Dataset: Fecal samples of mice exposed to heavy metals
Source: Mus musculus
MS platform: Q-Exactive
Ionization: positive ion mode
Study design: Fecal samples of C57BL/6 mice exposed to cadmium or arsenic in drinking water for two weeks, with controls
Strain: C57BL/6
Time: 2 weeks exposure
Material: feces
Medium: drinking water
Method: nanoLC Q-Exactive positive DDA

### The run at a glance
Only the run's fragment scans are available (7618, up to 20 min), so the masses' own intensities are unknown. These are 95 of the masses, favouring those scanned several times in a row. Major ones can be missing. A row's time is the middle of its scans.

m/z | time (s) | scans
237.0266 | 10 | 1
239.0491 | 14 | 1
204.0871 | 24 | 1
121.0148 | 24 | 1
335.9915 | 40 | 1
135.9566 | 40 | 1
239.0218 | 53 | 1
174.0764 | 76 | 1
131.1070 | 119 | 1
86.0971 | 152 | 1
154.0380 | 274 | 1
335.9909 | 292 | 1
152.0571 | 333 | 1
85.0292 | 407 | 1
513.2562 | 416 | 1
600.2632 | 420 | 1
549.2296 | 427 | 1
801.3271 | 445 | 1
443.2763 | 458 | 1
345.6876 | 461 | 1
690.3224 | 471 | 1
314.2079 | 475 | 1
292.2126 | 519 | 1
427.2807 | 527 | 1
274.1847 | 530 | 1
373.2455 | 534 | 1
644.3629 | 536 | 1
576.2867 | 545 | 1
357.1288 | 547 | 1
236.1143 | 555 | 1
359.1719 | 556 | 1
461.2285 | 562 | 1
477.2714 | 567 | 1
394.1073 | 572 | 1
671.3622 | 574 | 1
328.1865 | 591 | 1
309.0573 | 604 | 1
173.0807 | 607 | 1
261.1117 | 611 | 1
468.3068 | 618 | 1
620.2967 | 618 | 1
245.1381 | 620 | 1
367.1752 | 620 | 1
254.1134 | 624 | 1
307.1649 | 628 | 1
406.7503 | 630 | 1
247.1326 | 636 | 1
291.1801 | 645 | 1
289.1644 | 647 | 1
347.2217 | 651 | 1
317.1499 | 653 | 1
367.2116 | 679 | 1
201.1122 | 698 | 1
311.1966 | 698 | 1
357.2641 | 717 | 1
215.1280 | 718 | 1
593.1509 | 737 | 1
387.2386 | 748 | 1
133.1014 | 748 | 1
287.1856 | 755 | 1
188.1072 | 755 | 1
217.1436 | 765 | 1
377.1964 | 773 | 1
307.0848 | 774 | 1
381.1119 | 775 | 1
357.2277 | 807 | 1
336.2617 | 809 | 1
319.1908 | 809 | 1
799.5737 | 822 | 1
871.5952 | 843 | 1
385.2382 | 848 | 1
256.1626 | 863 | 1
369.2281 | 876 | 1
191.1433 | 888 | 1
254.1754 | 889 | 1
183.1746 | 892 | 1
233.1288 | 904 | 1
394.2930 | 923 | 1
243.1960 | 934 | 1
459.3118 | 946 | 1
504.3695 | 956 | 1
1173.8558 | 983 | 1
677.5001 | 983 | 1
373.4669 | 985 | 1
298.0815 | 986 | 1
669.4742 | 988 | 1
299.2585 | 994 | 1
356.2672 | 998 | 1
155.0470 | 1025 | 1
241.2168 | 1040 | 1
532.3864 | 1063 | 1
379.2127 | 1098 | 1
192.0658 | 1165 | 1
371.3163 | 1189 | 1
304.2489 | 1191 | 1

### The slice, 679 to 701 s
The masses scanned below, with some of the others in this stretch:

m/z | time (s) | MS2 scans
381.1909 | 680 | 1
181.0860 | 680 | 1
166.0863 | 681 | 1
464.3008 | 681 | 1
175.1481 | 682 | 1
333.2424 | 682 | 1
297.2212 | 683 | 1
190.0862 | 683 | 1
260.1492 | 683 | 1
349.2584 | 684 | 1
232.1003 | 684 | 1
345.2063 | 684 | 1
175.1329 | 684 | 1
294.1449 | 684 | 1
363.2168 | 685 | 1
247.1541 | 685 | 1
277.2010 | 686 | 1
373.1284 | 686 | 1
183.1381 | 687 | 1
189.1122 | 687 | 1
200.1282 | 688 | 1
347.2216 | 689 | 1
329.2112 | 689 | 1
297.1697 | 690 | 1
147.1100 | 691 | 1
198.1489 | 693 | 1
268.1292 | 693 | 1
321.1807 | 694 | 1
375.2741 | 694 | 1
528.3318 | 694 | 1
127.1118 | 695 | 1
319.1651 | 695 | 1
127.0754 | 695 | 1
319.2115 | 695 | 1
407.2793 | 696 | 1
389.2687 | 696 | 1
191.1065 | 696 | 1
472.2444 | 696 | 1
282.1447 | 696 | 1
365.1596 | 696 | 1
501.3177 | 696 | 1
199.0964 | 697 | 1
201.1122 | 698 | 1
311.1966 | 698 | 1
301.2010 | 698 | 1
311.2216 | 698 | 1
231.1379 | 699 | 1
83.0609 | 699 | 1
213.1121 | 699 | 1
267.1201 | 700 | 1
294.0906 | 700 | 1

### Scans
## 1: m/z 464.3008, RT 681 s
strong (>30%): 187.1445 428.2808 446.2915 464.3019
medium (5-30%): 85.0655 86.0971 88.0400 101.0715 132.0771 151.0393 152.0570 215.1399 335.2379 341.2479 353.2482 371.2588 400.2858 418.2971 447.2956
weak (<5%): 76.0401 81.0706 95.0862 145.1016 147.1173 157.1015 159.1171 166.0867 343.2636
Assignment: C26H42NO6+; most likely C26H41NO6 as [M+H]+. No structure assigned. Estimated probability 0.90. Class: Steroids and steroid derivatives.
Peak assignments: 85.0655 C5H9O+; 86.0971 C5H12N+; 88.0400 C3H6NO2+; 151.0393 C8H7O3+; 152.0570 C4H10NO5+; 159.1171 C12H15+; 335.2379 C24H31O+; 341.2479 C23H33O2+; 353.2482 C24H33O2+; 371.2588 C24H35O3+ (loss of C2H7NO3); 400.2858 C25H38NO3+ (loss of CH2O2 + H2O); 418.2971 C25H40NO4+ (loss of CH2O2); 428.2808 C26H38NO4+ (loss of 2 H2O); 446.2915 C26H40NO5+ (loss of H2O); 464.3019 C26H42NO6+ (precursor)

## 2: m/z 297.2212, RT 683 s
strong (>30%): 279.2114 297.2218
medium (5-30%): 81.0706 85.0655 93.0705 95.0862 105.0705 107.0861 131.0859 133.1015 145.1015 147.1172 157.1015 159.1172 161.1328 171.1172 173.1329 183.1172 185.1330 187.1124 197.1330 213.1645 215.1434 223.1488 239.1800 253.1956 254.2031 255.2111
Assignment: Ion formula C21H29O+; adduct and structure open. Estimated probability 1.00. Class: Steroids and steroid derivatives.
Peak assignments: 81.0706 C6H9+; 85.0655 C5H9O+; 93.0705 C7H9+; 95.0862 C7H11+; 105.0705 C8H9+; 107.0861 C8H11+; 131.0859 C10H11+; 133.1015 C10H13+; 145.1015 C11H13+; 147.1172 C11H15+; 157.1015 C12H13+; 159.1172 C12H15+; 161.1328 C12H17+; 171.1172 C13H15+; 173.1329 C13H17+; 183.1172 C14H15+; 185.1330 C14H17+; 187.1124 C13H15O+; 197.1330 C15H17+; 213.1645 C16H21+ (loss of C5H8O); 215.1434 C15H19O+ (loss of C6H10); 223.1488 C17H19+ (loss of C4H10O); 239.1800 C18H23+ (loss of C3H6O); 253.1956 C19H25+ (loss of C2H4O); 254.2031 C19H26+•; 255.2111 C19H27+ (loss of C2H2O); 279.2114 C21H27+ (loss of H2O); 297.2218 C21H29O+ (precursor)

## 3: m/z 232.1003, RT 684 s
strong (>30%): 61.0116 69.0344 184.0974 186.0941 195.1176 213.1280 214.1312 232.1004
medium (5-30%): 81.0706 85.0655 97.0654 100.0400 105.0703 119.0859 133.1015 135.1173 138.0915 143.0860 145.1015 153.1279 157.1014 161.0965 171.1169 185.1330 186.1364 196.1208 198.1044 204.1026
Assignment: Ion formula probably C10H18NO3S+.

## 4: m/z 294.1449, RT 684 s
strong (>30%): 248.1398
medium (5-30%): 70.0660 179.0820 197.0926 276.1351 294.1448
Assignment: C14H20N3O4+; most likely C14H19N3O4 as [M+H]+. No structure assigned. Estimated probability 0.97. Class: Carboxylic acids and derivatives.
Peak assignments: 70.0660 C4H8N+; 179.0820 C9H11N2O2+; 197.0926 C9H13N2O3+ (loss of C5H7NO); 248.1398 C13H18N3O2+ (loss of CH2O2); 276.1351 C14H18N3O3+ (loss of H2O); 294.1448 C14H20N3O4+ (precursor)
Candidates for C14H19N3O4 [M+H]+, with the chance of each: CCc1n[nH]c(=O)c(C(=O)N2CCCC2C(=O)O)c1CC (in silico), p=11%; other, p=89%

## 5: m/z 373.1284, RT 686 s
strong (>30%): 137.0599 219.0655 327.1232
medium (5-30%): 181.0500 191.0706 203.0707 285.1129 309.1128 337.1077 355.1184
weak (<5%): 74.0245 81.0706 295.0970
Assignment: Ion formula C20H21O7+; adduct and structure open. Estimated probability 0.99.
Peak assignments: 137.0599 C8H9O2+; 181.0500 C9H9O4+; 191.0706 C11H11O3+; 203.0707 C12H11O3+; 219.0655 C12H11O4+; 285.1129 C17H17O4+ (loss of C3H4O3); 295.0970 C18H15O4+ (loss of C2H6O3); 309.1128 C19H17O4+ (loss of CH2O2 + H2O); 327.1232 C19H19O5+ (loss of CH2O2); 337.1077 C20H17O5+ (loss of 2 H2O); 355.1184 C20H19O6+ (loss of H2O)

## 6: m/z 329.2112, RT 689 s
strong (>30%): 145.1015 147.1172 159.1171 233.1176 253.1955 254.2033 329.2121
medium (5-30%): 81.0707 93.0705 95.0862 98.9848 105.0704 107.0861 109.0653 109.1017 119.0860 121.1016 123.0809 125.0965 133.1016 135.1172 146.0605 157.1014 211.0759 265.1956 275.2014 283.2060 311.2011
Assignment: Ion formula C21H29O3+; adduct and structure open. Estimated probability 0.99.
Peak assignments: 81.0707 C6H9+; 93.0705 C7H9+; 95.0862 C7H11+; 105.0704 C8H9+; 107.0861 C8H11+; 109.0653 C7H9O+; 109.1017 C8H13+; 119.0860 C9H11+; 121.1016 C9H13+; 123.0809 C8H11O+; 125.0965 C8H13O+; 133.1016 C10H13+; 135.1172 C10H15+; 145.1015 C11H13+; 147.1172 C11H15+; 157.1014 C12H13+; 159.1171 C12H15+; 233.1176 C14H17O3+ (loss of C7H12); 253.1955 C19H25+ (loss of C2H4O3); 254.2033 C19H26+•; 265.1956 C20H25+ (loss of CH2O2 + H2O); 275.2014 C18H27O2+ (loss of C3H2O); 283.2060 C20H27O+ (loss of CH2O2); 311.2011 C21H27O2+ (loss of H2O); 329.2121 C21H29O3+ (precursor)

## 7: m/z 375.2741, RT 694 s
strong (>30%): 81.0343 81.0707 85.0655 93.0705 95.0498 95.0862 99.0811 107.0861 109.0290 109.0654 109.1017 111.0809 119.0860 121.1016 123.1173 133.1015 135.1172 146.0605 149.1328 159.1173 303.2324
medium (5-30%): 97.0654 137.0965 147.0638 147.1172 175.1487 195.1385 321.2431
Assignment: C20H39O6+; most likely C20H38O6 as [M+H]+. No structure assigned. Estimated probability 0.82.
Peak assignments: 81.0343 C5H5O+; 81.0707 C6H9+; 85.0655 C5H9O+; 93.0705 C7H9+; 95.0498 C6H7O+; 95.0862 C7H11+; 97.0654 C6H9O+; 99.0811 C6H11O+; 107.0861 C8H11+; 109.0290 C6H5O2+; 109.0654 C7H9O+; 109.1017 C8H13+; 111.0809 C7H11O+; 119.0860 C9H11+; 121.1016 C9H13+; 123.1173 C9H15+; 133.1015 C10H13+; 135.1172 C10H15+; 137.0965 C9H13O+; 147.1172 C11H15+; 149.1328 C11H17+; 159.1173 C12H15+; 175.1487 C13H19+; 195.1385 C12H19O2+; 303.2324 C20H31O2+; 321.2431 C20H33O3+ (loss of 3 H2O)

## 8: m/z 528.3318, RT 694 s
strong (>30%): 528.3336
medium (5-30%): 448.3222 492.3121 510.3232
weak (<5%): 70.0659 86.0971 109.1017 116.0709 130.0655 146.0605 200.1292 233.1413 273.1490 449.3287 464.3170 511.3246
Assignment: Losses from the precursor: H2O to 510.3232, 2 H2O to 492.3121, CH2O2 + H2O to 464.3170. Formula candidates: C31H46NO6+ 0.71; C24H51NO9P+ 0.22. Assuming C31H46NO6+: assigned ions: 510.3232 C31H44NO5+, 492.3121 C31H42NO4+, 464.3170 C30H42NO3+, 448.3222 C30H42NO2+, 200.1292 C10H18NO3+, 146.0605 C9H8NO+, 130.0655 C9H8N+, 86.0971 C5H12N+, 70.0659 C4H8N+. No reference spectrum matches.

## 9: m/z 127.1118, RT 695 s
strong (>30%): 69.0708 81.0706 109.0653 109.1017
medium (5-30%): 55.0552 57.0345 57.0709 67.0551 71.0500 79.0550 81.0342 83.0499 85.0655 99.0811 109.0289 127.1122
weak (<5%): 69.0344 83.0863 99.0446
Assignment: C8H15O+; most likely C8H14O as [M+H]+. No structure assigned. Estimated probability 0.86.
Peak assignments: 55.0552 C4H7+ (loss of C4H8O); 57.0345 C3H5O+ (loss of C5H10); 57.0709 C4H9+ (loss of C4H6O); 67.0551 C5H7+ (loss of C3H8O); 69.0708 C5H9+ (loss of C3H6O); 71.0500 C4H7O+ (loss of C4H8); 79.0550 C6H7+; 81.0706 C6H9+ (loss of C2H6O); 83.0499 C5H7O+ (loss of C3H8); 85.0655 C5H9O+ (loss of C3H6); 99.0811 C6H11O+ (loss of C2H4); 109.1017 C8H13+ (loss of H2O); 127.1122 C8H15O+ (precursor)

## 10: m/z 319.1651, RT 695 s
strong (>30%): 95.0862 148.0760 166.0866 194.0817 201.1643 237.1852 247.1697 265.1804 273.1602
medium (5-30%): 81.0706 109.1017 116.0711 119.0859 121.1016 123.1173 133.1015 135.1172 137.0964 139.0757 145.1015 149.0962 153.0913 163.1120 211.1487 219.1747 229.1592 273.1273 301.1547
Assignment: C17H23N2O4+; most likely C17H22N2O4 as [M+H]+. No structure assigned. Estimated probability 0.81. Class: Carboxylic acids and derivatives.
Peak assignments: 81.0706 C6H9+; 95.0862 C7H11+; 109.1017 C8H13+; 116.0711 C5H10NO2+; 119.0859 C9H11+; 121.1016 C9H13+; 123.1173 C9H15+; 133.1015 C10H13+; 135.1172 C10H15+; 137.0964 C9H13O+; 139.0757 C8H11O2+; 145.1015 C11H13+; 148.0760 C9H10NO+; 149.0962 C10H13O+; 153.0913 C9H13O2+; 163.1120 C11H15O+; 166.0866 C9H12NO2+; 194.0817 C10H12NO3+; 201.1643 C15H21+; 211.1487 C16H19+; 219.1747 C15H23O+ (loss of C2N2O3); 229.1592 C16H21O+ (loss of CH2N2O3); 247.1697 C16H23O2+ (loss of CN2O2); 273.1602 C16H21N2O2+ (loss of CH2O2); 301.1547 C17H21N2O3+ (loss of H2O)

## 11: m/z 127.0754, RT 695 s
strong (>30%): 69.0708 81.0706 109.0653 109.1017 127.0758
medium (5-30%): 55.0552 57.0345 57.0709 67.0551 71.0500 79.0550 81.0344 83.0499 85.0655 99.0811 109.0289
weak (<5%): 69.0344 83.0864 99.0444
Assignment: C7H11O2+; most likely C7H10O2 as [M+H]+. No structure assigned. Estimated probability 0.87.
Peak assignments: 55.0552 C4H7+ (loss of C3H4O2); 57.0345 C3H5O+ (loss of C4H6O); 57.0709 C4H9+ (loss of C3H2O2); 67.0551 C5H7+ (loss of C2H4O2); 69.0708 C5H9+ (loss of C2H2O2); 71.0500 C4H7O+ (loss of C3H4O); 79.0550 C6H7+ (loss of CH4O2); 81.0344 C5H5O+ (loss of C2H6O); 81.0706 C6H9+ (loss of CH2O2); 83.0499 C5H7O+ (loss of C2H4O); 85.0655 C5H9O+ (loss of C2H2O); 99.0811 C6H11O+ (loss of CO); 109.0653 C7H9O+ (loss of H2O); 127.0758 C7H11O2+ (precursor)

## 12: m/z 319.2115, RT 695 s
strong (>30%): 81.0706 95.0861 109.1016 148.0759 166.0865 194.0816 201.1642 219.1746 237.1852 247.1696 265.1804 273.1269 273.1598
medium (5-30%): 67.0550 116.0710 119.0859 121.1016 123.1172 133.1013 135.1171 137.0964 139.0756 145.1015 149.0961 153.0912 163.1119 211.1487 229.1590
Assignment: C16H31O6+; most likely C16H30O6 as [M+H]+. No structure assigned. Estimated probability 0.93.
Peak assignments: 67.0550 C5H7+; 81.0706 C6H9+; 95.0861 C7H11+; 109.1016 C8H13+; 119.0859 C9H11+; 121.1016 C9H13+; 123.1172 C9H15+; 133.1013 C10H13+; 135.1171 C10H15+; 137.0964 C9H13O+; 139.0756 C8H11O2+; 145.1015 C11H13+; 149.0961 C10H13O+; 153.0912 C9H13O2+; 163.1119 C11H15O+; 201.1642 C15H21+; 219.1746 C15H23O+; 229.1590 C16H21O+; 237.1852 C15H25O2+; 247.1696 C16H23O2+; 265.1804 C16H25O3+ (loss of 3 H2O)
Candidates for C16H30O6 [M+H]+, with the chance of each: 7,8-dihydroxyhexadecanedioic acid, O=C(O)CCCCCCCC(O)C(O)CCCCCC(=O)O, p=28%; other, p=72%

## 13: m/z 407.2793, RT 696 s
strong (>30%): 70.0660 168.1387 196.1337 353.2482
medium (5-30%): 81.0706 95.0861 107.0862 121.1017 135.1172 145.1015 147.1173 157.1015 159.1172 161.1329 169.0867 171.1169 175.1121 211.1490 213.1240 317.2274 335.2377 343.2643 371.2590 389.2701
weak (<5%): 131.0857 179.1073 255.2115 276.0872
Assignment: Losses from the precursor: H2O to 389.2701, 2 H2O to 371.2590, 3 H2O to 353.2482. Small ions: 171.1169 C13H15+, 161.1329 C12H17+, 159.1172 C12H15+, 157.1015 C12H13+, 147.1173 C11H15+, 145.1015 C11H13+, 135.1172 C10H15+, 121.1017 C9H13+, 107.0862 C8H11+, 95.0861 C7H11+, 81.0706 C6H9+, 70.0660 C4H8N+. Often a marker: 70.0660 (proline immonium); isomers are possible. Formula: undetermined. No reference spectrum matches.

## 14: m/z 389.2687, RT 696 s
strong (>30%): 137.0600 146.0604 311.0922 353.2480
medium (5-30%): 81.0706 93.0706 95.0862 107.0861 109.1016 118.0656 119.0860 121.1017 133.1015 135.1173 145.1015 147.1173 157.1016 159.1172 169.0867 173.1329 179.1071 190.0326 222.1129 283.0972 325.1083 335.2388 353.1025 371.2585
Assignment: Ion formula C24H37O4+; adduct and structure open. Estimated probability 0.98. Class: Steroids and steroid derivatives.
Peak assignments: 81.0706 C6H9+; 93.0706 C7H9+; 95.0862 C7H11+; 107.0861 C8H11+; 109.1016 C8H13+; 119.0860 C9H11+; 121.1017 C9H13+; 133.1015 C10H13+; 135.1173 C10H15+; 137.0600 C8H9O2+; 145.1015 C11H13+; 147.1173 C11H15+; 157.1016 C12H13+; 159.1172 C12H15+; 169.0867 C9H13O3+; 173.1329 C13H17+; 179.1071 C11H15O2+; 335.2388 C24H31O+ (loss of 3 H2O); 353.2480 C24H33O2+ (loss of 2 H2O); 371.2585 C24H35O3+ (loss of H2O)
Candidates for C24H36O4 [M+H]+, with the chance of each: 3,12-Diketocholanic acid, CC(CCC(=O)O)C1CCC2C3CCC4CC(=O)CCC4(C)C3CC(=O)C12C, p=12%; 3,11-Dioxo-5beta-cholan-24-oic Acid, CC(CCC(=O)O)C1CCC2C3CCC4CC(=O)CCC4(C)C3C(=O)CC12C, p=3%; other, p=85%

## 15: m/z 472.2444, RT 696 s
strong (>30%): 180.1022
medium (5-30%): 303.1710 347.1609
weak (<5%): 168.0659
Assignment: Formula candidates: C25H34N3O6+ 0.38. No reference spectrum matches.

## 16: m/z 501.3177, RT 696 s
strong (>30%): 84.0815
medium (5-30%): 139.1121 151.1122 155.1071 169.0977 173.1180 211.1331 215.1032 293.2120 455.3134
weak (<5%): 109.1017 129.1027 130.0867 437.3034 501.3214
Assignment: C25H45N2O8+ fits the precursor's mass; [M+H]+ of C25H44N2O8. Structure not assigned.
Peak assignments: 84.0815 C5H10N+; 109.1017 C8H13+; 129.1027 C6H13N2O+; 139.1121 C9H15O+; 151.1122 C10H15O+; 155.1071 C9H15O2+; 169.0977 C8H13N2O2+; 173.1180 C9H17O3+; 211.1331 C12H19O3+; 215.1032 C9H15N2O4+; 293.2120 C18H29O3+; 455.3134 C24H43N2O6+ (loss of CH2O2); 501.3214 C25H45N2O8+ (precursor)

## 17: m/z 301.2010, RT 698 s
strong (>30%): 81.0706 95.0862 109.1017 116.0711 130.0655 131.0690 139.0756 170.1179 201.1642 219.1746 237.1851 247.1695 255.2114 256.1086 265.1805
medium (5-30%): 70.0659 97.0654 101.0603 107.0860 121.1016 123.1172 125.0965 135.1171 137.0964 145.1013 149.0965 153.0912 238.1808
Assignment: Losses from the precursor: 2 H2O to 265.1805, 3 H2O to 247.1695, CH2O2 + H2O to 237.1851. Small ions: 135.1171 C10H15+, 130.0655 C9H8N+, 123.1172 C9H15+, 121.1016 C9H13+, 109.1017 C8H13+, 107.0860 C8H11+, 101.0603 C5H9O2+, 97.0654 C6H9O+, 95.0862 C7H11+, 81.0706 C6H9+, 70.0659 C4H8N+. Often a marker: 130.0655 (indole methylene), 70.0659 (proline immonium); isomers are possible. Formula: undetermined. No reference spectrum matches.

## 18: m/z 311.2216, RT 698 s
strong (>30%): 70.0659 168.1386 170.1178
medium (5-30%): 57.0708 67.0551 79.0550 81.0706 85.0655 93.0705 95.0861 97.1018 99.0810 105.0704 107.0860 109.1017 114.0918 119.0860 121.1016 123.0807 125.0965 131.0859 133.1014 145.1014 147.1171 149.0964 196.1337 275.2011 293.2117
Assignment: Losses from the precursor: 2 H2O to 275.2011. Small ions: 147.1171 C11H15+, 133.1014 C10H13+, 121.1016 C9H13+, 119.0860 C9H11+, 109.1017 C8H13+, 107.0860 C8H11+, 105.0704 C8H9+, 99.0810 C6H11O+, 97.1018 C7H13+, 95.0861 C7H11+, 93.0705 C7H9+, 85.0655 C5H9O+, 81.0706 C6H9+, 79.0550 C6H7+, 70.0659 C4H8N+, 67.0551 C5H7+, 57.0708 C4H9+. Often a marker: 70.0659 (proline immonium); isomers are possible. Formula: undetermined. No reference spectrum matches.

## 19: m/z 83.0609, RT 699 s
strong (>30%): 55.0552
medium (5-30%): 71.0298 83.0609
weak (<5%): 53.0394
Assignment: C4H7N2+; most likely C4H6N2 as [M+H]+. No structure assigned.

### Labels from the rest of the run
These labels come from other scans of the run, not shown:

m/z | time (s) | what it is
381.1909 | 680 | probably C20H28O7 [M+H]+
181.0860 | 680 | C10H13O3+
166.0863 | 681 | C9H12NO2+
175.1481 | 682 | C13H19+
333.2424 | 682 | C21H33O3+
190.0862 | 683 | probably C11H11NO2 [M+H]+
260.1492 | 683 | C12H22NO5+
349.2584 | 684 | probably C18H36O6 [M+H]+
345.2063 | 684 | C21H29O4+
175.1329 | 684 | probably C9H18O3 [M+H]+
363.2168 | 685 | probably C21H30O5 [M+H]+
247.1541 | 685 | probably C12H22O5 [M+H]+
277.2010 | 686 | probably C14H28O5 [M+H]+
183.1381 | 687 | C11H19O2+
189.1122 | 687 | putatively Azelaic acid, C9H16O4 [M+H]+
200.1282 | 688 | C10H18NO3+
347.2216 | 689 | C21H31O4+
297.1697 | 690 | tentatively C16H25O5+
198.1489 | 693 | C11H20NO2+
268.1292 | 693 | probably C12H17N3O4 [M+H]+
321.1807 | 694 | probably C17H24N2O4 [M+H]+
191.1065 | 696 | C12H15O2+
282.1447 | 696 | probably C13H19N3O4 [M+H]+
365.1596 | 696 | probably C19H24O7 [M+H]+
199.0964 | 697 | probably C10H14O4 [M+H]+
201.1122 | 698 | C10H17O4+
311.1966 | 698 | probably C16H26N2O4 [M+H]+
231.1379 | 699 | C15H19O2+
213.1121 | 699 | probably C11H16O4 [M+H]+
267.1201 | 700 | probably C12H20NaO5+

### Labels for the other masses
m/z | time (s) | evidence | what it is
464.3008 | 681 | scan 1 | probably C26H41NO6 [M+H]+
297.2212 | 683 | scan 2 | C21H29O+
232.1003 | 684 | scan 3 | tentatively C10H18NO3S+
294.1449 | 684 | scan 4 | probably C14H19N3O4 [M+H]+
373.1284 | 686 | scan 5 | C20H21O7+
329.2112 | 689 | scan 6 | C21H29O3+
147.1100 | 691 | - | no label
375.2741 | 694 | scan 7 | probably C20H38O6 [M+H]+
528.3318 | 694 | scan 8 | no label
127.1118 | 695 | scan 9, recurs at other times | probably C8H14O [M+H]+ (perhaps background, or a peak's tail)
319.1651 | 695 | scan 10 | probably C17H22N2O4 [M+H]+
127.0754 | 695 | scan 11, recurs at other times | probably C7H10O2 [M+H]+ (perhaps background, or a peak's tail)
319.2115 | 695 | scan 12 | probably C16H30O6 [M+H]+
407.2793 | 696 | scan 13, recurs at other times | no label (perhaps background, or a peak's tail)
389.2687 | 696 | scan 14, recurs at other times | C24H37O4+ (perhaps background, or a peak's tail)
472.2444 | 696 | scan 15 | no label
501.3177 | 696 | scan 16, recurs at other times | probably C25H44N2O8 [M+H]+ (perhaps background, or a peak's tail)
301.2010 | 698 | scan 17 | no label
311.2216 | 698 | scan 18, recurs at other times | no label (perhaps background, or a peak's tail)
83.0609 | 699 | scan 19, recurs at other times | probably C4H6N2 [M+H]+ (perhaps background, or a peak's tail)
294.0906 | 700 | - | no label